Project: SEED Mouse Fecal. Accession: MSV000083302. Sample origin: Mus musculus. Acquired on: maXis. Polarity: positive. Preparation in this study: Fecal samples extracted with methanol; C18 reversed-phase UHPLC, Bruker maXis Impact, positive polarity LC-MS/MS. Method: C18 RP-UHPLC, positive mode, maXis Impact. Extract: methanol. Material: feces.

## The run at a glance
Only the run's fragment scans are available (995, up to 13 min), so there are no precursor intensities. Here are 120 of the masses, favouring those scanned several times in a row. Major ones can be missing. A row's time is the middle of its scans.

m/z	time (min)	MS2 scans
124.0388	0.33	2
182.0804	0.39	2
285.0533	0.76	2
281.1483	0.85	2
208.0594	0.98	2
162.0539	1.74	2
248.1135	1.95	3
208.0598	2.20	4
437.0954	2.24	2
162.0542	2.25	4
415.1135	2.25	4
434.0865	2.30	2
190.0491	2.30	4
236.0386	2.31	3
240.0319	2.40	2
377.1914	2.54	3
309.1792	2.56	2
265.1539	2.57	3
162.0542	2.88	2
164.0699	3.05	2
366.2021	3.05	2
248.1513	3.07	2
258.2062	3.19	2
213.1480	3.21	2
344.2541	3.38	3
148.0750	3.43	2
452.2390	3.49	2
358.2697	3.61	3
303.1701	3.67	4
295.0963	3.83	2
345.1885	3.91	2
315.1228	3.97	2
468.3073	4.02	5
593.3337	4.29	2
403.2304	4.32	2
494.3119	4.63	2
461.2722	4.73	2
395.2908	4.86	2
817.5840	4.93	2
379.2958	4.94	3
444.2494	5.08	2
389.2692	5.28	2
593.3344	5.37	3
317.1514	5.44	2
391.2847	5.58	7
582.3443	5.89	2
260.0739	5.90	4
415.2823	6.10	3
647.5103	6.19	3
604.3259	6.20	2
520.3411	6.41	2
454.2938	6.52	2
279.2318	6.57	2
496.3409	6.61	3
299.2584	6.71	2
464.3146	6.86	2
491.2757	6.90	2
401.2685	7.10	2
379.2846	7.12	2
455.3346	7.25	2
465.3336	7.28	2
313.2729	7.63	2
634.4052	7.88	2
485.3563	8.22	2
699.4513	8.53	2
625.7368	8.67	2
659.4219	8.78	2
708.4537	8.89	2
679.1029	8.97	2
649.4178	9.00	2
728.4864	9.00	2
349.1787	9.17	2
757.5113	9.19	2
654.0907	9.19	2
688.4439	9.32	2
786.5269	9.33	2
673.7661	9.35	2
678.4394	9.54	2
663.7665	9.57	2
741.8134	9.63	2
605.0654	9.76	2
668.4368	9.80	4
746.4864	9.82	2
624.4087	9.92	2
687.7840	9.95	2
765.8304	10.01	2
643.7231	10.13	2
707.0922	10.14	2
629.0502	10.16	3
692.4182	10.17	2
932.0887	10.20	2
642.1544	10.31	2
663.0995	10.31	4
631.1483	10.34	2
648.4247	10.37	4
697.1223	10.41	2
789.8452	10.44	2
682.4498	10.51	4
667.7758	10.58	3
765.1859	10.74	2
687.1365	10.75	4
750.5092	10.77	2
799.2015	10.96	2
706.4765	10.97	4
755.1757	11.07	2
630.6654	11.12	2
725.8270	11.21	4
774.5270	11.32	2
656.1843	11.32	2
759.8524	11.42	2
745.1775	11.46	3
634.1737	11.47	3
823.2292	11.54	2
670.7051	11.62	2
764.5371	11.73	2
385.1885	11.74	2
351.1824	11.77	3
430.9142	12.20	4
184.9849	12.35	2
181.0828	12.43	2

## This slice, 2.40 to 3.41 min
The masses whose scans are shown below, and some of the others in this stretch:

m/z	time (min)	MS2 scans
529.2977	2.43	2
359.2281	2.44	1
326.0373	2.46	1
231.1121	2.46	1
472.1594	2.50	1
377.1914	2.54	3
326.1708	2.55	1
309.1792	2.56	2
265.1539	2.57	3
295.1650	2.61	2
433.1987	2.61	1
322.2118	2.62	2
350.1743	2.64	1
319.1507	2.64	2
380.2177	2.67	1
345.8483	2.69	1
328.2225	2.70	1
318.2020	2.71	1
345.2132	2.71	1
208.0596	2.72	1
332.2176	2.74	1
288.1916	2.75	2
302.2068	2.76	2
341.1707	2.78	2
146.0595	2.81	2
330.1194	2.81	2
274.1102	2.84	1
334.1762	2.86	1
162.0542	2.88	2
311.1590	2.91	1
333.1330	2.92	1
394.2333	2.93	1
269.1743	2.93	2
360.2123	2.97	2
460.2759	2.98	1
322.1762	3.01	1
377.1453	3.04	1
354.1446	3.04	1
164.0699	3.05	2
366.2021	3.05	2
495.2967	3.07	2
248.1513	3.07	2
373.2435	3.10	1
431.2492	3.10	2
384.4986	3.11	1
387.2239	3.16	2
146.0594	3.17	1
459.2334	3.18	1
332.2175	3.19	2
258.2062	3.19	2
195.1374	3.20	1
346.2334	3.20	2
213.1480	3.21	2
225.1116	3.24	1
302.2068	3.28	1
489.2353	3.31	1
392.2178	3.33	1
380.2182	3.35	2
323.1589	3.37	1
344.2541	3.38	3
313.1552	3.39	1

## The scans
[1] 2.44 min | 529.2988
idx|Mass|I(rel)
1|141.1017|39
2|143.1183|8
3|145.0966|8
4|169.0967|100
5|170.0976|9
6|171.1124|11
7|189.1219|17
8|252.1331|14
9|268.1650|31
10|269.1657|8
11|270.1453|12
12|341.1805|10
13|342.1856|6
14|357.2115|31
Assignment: Ion formula probably C23H41N6O8+. The call may need more than this one scan. Estimated probability 0.59.

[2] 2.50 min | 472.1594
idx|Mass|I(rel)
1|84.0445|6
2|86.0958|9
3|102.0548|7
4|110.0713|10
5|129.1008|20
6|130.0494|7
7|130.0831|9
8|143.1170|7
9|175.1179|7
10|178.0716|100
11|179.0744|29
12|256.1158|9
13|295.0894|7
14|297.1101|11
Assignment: Ion formula probably C20H22N7O7+. Estimated probability 0.67. Class: Carboxylic acids and derivatives.
Possible structures for C20H21N7O7 [M+H]+ (probability):
  10-Formyldihydrofolate, Nc1nc2c(c(=O)[nH]1)N=C(CN(C=O)c1ccc(C(=O)NC(CCC(=O)O)C(=O)O)cc1)CN2, p=0.47
  something else, p=0.53

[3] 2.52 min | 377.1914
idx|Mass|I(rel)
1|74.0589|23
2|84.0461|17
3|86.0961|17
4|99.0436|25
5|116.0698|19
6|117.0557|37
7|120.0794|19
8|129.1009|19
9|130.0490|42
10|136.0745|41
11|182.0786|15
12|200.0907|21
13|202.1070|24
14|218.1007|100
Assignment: Ion C16H29N2O8+, likely [M+H]+ of C16H28N2O8; structure open. A better scan would help confirm this. Estimated probability 0.89.

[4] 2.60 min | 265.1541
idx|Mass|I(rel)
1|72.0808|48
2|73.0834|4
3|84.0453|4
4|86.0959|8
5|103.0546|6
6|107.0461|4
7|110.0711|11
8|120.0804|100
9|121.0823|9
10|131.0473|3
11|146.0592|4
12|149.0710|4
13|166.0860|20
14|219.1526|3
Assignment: Ion C14H21N2O3+, likely [M+H]+ of C14H20N2O3; structure open. Estimated probability 0.96. Class: Carboxylic acids and derivatives.
Possible structures for C14H20N2O3 [M+H]+ (probability):
  Valylphenylalanine, CC(C)C(N)C(=O)NC(Cc1ccccc1)C(=O)O, p=0.10
  something else, p=0.90

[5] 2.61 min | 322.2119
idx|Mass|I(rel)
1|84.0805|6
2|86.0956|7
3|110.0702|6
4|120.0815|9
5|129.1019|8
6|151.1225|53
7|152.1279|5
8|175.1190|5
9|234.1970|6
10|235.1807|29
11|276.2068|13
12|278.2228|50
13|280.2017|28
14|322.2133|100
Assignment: Losses from the precursor: C2H2O to 280.2017, CO2 to 278.2228, CH2O2 to 276.2068. Ion formula probably C17H28N3O3+. A better scan would help confirm this. Estimated probability 0.89.

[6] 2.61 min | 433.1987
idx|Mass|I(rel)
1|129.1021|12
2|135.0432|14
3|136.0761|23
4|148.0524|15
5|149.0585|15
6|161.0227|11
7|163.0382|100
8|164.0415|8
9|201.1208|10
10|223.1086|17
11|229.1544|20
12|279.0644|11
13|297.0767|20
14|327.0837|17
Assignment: By mass alone: 136.0761 C8H10NO+. No formula scored well. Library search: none.

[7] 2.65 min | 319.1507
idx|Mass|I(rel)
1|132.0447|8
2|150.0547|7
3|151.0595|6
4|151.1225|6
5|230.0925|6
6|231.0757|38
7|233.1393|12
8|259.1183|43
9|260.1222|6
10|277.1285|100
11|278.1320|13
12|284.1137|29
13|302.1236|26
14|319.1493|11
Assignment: Losses from the precursor: NH3 to 302.1236, H2O + NH3 to 284.1137. Ion formula probably C14H19N6O3+. A better scan would help confirm this. Estimated probability 0.75.

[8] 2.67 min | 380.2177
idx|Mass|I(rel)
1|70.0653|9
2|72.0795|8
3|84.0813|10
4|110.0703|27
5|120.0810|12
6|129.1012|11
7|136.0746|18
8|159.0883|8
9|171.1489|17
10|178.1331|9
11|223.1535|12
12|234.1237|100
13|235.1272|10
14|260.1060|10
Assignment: Ion formula probably C19H30N3O5+. Estimated probability 0.77.

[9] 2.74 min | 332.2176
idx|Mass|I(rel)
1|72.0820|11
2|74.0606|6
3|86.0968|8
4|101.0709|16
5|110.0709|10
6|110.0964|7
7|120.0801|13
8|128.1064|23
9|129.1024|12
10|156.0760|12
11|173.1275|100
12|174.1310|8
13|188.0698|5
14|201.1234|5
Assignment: Ion C15H30N3O5+, likely [M+H]+ of C15H29N3O5; structure open. Estimated probability 0.97.
Possible structures for C15H29N3O5 [M+H]+ (probability):
  Thr-Val-Ile, CCC(C)C(NC(=O)C(NC(=O)C(N)C(C)O)C(C)C)C(=O)O, p=0.19
  Thr-Val-Leu, CC(C)CC(NC(=O)C(NC(=O)C(N)C(C)O)C(C)C)C(=O)O, p=0.17
  something else, p=0.64

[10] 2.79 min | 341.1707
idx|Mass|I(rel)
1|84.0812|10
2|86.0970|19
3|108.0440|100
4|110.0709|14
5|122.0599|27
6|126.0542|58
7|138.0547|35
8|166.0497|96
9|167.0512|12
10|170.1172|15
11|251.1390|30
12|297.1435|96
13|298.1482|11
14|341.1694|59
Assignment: Ion formula probably C16H25N2O6+. May be an in-source fragment. Estimated probability 0.88.

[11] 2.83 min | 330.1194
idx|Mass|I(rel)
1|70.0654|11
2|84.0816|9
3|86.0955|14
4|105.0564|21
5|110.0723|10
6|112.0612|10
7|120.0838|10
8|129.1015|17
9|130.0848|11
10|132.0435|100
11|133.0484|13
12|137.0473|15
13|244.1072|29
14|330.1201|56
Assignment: Ion C15H16N5O4+, likely [M+H]+ of C15H15N5O4; structure open. A better scan would help confirm this. Estimated probability 0.71.

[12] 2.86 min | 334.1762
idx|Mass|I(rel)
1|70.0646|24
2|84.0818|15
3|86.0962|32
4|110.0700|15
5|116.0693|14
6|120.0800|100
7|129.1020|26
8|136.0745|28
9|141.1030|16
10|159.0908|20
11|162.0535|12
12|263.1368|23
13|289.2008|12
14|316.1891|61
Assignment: Ion formula probably C17H24N3O4+. Estimated probability 0.52.
Possible structures for C17H23N3O4 [M+H]+ (probability):
  Phe-Ala-Pro, CC(NC(=O)C(N)Cc1ccccc1)C(=O)N1CCCC1C(=O)O, p=0.15
  Phe-Pro-Ala, CC(NC(=O)C1CCCN1C(=O)C(N)Cc1ccccc1)C(=O)O, p=0.04
  something else, p=0.81

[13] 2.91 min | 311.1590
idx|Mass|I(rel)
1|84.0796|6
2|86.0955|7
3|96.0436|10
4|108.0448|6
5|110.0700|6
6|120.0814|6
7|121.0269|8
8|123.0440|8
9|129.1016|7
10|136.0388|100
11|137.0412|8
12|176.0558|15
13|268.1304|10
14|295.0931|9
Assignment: Ion formula probably C15H23N2O5+. The call may need more than this one scan. Estimated probability 0.61.

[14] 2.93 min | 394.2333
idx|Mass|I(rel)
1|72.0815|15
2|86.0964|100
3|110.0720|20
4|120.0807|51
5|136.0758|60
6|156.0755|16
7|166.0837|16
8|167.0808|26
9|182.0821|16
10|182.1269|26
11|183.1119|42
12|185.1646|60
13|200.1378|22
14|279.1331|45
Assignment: Tentatively Leu-Val-Tyr, CC(C)CC(N)C(=O)NC(C(=O)NC(Cc1ccc(O)cc1)C(=O)O)C(C)C or a related isomer (C20H31N3O5, [M+H]+). Estimated probability 0.51. Class: Polypeptides.

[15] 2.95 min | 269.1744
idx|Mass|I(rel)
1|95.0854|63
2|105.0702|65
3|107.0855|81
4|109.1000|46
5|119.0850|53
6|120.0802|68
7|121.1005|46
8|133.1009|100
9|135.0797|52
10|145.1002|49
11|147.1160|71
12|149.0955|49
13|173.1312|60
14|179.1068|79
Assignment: By mass alone: 147.1160 C11H15+, 133.1009 C10H13+, 120.0802 C8H10N+, 107.0855 C8H11+, 105.0702 C8H9+. No formula scored well. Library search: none.

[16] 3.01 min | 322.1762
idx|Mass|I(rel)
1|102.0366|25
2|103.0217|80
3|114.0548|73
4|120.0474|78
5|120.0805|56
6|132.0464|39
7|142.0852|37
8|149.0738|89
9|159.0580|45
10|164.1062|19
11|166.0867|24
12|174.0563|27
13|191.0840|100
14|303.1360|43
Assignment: Ion formula probably C16H24N3O4+. Some main peaks are unassigned, so the spectrum may be mixed.

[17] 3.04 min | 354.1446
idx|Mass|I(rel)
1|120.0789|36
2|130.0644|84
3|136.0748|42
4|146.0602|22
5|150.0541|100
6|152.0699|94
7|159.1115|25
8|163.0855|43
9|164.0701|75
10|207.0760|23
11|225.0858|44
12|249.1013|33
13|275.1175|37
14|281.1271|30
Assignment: Ion formula probably C19H20N3O4+. Estimated probability 0.53.
Possible structures for C19H19N3O4 [M+H]+ (probability):
  Cc1ncc(CO)c(C2NC(C(=O)O)Cc3c2[nH]c2ccccc32)c1O, p=0.50
  something else, p=0.50

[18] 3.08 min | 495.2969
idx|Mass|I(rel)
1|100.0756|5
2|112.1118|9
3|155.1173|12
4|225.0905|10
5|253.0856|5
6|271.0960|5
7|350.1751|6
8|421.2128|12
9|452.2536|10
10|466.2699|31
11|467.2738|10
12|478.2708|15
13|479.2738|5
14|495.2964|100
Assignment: Losses from the precursor: NH3 to 478.2708. Ion C28H39N4O4+, likely [M+H]+ of C28H38N4O4; structure open. Estimated probability 0.77. Class: Macrolactams.
Possible structures for C28H38N4O4 [M+H]+ (probability):
  O=C1CC2NCCCNCCCCN(CCCN1)C(=O)CCc1ccc(O)c(c1)Oc1ccc2cc1 (in silico), p=0.17
  something else, p=0.83

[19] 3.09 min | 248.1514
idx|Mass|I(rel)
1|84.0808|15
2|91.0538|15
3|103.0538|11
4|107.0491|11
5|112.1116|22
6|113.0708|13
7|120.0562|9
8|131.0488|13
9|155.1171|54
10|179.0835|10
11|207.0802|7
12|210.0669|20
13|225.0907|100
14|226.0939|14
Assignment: By mass alone: 113.0708 C5H9N2O+, 112.1116 C7H14N+, 84.0808 C5H10N+. No formula scored well. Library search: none.

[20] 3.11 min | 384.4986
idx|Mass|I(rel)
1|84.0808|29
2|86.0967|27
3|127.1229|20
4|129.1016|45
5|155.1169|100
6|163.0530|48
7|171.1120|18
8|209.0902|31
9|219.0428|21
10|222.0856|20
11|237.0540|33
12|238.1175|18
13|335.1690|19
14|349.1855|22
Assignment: By mass alone: 127.1229 C7H15N2+, 86.0967 C5H12N+, 84.0808 C5H10N+. No formula scored well. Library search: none.

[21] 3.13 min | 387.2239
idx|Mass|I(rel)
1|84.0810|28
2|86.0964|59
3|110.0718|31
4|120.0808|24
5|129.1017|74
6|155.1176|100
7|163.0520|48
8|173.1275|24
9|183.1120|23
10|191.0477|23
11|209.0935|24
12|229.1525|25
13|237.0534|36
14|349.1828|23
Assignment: Ion formula probably C17H31N4O6+. Estimated probability 0.51.

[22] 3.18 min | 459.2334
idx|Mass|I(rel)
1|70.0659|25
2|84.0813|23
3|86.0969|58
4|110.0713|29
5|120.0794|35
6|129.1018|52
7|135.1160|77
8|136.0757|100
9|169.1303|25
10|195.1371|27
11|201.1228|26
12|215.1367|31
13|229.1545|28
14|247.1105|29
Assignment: By mass alone: 135.1160 C10H15+, 86.0969 C5H12N+, 84.0813 C5H10N+, 70.0659 C4H8N+. Ranked ion formulas (unconfirmed): C21H35N2O9+ 0.26. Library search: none.

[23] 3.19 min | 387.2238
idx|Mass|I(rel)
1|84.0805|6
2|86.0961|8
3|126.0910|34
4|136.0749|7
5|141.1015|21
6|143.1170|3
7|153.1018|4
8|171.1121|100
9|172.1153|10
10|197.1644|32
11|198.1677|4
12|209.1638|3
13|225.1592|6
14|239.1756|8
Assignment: Ion C17H31N4O6+, likely [M+H]+ of C17H30N4O6; structure open. Estimated probability 0.77.

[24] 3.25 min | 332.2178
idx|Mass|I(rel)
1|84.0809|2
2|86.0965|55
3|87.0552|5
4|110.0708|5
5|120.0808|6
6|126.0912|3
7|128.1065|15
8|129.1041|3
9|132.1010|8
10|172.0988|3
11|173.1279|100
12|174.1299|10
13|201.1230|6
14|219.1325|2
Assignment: Ion C15H30N3O5+, likely [M+H]+ of C15H29N3O5; structure open. Estimated probability 0.95. Class: Carboxylic acids and derivatives.
Possible structures for C15H29N3O5 [M+H]+ (probability):
  Ser-Ile-Ile, CCC(C)C(NC(=O)C(NC(=O)C(N)CO)C(C)CC)C(=O)O, p=0.16
  Ser-Ile-Leu, CCC(C)C(NC(=O)C(N)CO)C(=O)NC(CC(C)C)C(=O)O, p=0.10
  Ser-Leu-Leu, CC(C)CC(NC(=O)C(CC(C)C)NC(=O)C(N)CO)C(=O)O, p=0.04
  Ser-Leu-Ile, CCC(C)C(NC(=O)C(CC(C)C)NC(=O)C(N)CO)C(=O)O, p=0.04
  something else, p=0.66

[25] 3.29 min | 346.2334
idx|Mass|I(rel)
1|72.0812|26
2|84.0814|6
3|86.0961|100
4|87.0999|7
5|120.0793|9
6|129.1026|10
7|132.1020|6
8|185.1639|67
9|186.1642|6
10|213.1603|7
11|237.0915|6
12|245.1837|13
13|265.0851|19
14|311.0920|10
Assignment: Ion formula probably C16H32N3O5+. Estimated probability 0.56.
Possible structures for C16H31N3O5 [M+H]+ (probability):
  Leu-Thr-Ile, CCC(C)C(NC(=O)C(NC(=O)C(N)CC(C)C)C(C)O)C(=O)O, p=0.15
  Ile-Thr-Ile, CCC(C)C(N)C(=O)NC(C(=O)NC(C(=O)O)C(C)CC)C(C)O, p=0.05
  something else, p=0.80

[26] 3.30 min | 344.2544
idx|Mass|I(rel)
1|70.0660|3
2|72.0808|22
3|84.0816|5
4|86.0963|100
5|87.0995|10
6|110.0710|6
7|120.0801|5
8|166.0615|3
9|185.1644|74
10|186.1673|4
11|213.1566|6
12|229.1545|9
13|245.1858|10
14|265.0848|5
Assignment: Ion C17H34N3O4+, likely [M+H]+ of C17H33N3O4; structure open. Estimated probability 0.95. Class: Polypeptides.
Possible structures for C17H33N3O4 [M+H]+ (probability):
  Val-Ile-Ile, CCC(C)C(NC(=O)C(NC(=O)C(N)C(C)C)C(C)CC)C(=O)O, p=0.06
  Val-Ile-Leu, CCC(C)C(NC(=O)C(N)C(C)C)C(=O)NC(CC(C)C)C(=O)O, p=0.04
  Val-Leu-Ile, CCC(C)C(NC(=O)C(CC(C)C)NC(=O)C(N)C(C)C)C(=O)O, p=0.03
  something else, p=0.87

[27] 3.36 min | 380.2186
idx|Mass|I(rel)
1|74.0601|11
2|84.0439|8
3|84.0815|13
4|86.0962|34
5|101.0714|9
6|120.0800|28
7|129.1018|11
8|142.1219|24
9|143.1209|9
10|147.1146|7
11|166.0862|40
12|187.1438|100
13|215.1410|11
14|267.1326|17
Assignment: Tentatively Thr-Ile-Phe, CCC(C)C(NC(=O)C(N)C(C)O)C(=O)NC(Cc1ccccc1)C(=O)O or a related isomer (C19H29N3O5, [M+H]+). Estimated probability 0.52. Class: Polypeptides.

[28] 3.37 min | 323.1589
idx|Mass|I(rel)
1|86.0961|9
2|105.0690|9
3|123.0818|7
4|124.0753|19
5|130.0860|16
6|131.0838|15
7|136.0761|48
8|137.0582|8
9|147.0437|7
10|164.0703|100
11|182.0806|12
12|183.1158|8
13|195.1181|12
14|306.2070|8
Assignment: Ion C16H23N2O5+, likely [M+H]+ of C16H22N2O5; structure open. Estimated probability 0.78.

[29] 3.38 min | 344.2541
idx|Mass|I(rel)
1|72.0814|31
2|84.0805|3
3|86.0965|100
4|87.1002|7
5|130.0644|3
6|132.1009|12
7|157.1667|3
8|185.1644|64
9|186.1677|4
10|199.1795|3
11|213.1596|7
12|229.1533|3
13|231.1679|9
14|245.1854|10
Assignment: Ion C17H34N3O4+, likely [M+H]+ of C17H33N3O4; structure open. Estimated probability 0.97. Class: Polypeptides.
Possible structures for C17H33N3O4 [M+H]+ (probability):
  Val-Ile-Ile, CCC(C)C(NC(=O)C(NC(=O)C(N)C(C)C)C(C)CC)C(=O)O, p=0.06
  Val-Ile-Leu, CCC(C)C(NC(=O)C(N)C(C)C)C(=O)NC(CC(C)C)C(=O)O, p=0.04
  Val-Leu-Ile, CCC(C)C(NC(=O)C(CC(C)C)NC(=O)C(N)C(C)C)C(=O)O, p=0.03
  something else, p=0.87

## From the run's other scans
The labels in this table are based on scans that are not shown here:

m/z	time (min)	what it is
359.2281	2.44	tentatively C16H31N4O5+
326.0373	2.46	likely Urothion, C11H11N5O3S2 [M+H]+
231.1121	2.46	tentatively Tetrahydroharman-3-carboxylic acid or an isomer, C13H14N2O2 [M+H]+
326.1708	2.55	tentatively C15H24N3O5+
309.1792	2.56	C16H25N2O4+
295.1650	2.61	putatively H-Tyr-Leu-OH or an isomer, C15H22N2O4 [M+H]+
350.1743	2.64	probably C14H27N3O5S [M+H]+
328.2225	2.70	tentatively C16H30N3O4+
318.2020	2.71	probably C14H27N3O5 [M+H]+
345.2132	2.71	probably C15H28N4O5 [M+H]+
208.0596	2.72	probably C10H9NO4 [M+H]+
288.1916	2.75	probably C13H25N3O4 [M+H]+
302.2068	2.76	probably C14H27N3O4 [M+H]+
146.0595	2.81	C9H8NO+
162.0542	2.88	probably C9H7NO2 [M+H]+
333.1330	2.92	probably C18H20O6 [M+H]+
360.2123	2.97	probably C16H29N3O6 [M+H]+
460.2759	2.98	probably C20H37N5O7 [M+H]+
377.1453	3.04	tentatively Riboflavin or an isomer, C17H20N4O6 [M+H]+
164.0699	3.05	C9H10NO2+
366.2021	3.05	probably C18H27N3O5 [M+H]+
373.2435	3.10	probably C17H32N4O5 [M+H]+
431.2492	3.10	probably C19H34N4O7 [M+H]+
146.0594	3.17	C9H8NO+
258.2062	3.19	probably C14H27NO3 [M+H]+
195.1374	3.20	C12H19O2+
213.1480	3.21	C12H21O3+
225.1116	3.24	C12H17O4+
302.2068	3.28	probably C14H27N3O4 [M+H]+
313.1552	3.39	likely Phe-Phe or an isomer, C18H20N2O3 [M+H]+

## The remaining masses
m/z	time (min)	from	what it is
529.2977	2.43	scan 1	tentatively C23H41N6O8+
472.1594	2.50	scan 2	tentatively C20H22N7O7+
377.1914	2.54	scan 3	probably C16H28N2O8 [M+H]+
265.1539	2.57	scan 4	probably C14H20N2O3 [M+H]+
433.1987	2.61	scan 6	no label
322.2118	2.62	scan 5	tentatively C17H28N3O3+
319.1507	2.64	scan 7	tentatively C14H19N6O3+
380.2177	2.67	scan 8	tentatively C19H30N3O5+
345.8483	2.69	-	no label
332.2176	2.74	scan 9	probably C15H29N3O5 [M+H]+
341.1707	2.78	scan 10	tentatively C16H25N2O6+
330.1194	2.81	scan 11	probably C15H15N5O4 [M+H]+
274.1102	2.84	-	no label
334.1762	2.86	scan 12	tentatively C17H24N3O4+
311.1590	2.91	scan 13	tentatively C15H23N2O5+
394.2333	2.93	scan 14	tentatively Leu-Val-Tyr or an isomer, C20H31N3O5 [M+H]+
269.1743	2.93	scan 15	no label
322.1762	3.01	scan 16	tentatively C16H24N3O4+ (the spectrum may be mixed)
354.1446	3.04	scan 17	tentatively C19H20N3O4+
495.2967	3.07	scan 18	probably C28H38N4O4 [M+H]+
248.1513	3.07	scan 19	no label
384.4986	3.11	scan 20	no label
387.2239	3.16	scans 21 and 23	probably C17H30N4O6 [M+H]+
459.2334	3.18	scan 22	no label
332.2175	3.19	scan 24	probably C15H29N3O5 [M+H]+
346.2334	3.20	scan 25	tentatively C16H32N3O5+
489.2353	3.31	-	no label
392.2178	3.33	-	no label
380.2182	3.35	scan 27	tentatively Thr-Ile-Phe or an isomer, C19H29N3O5 [M+H]+
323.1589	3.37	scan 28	probably C16H22N2O5 [M+H]+
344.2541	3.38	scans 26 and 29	probably C17H33N3O4 [M+H]+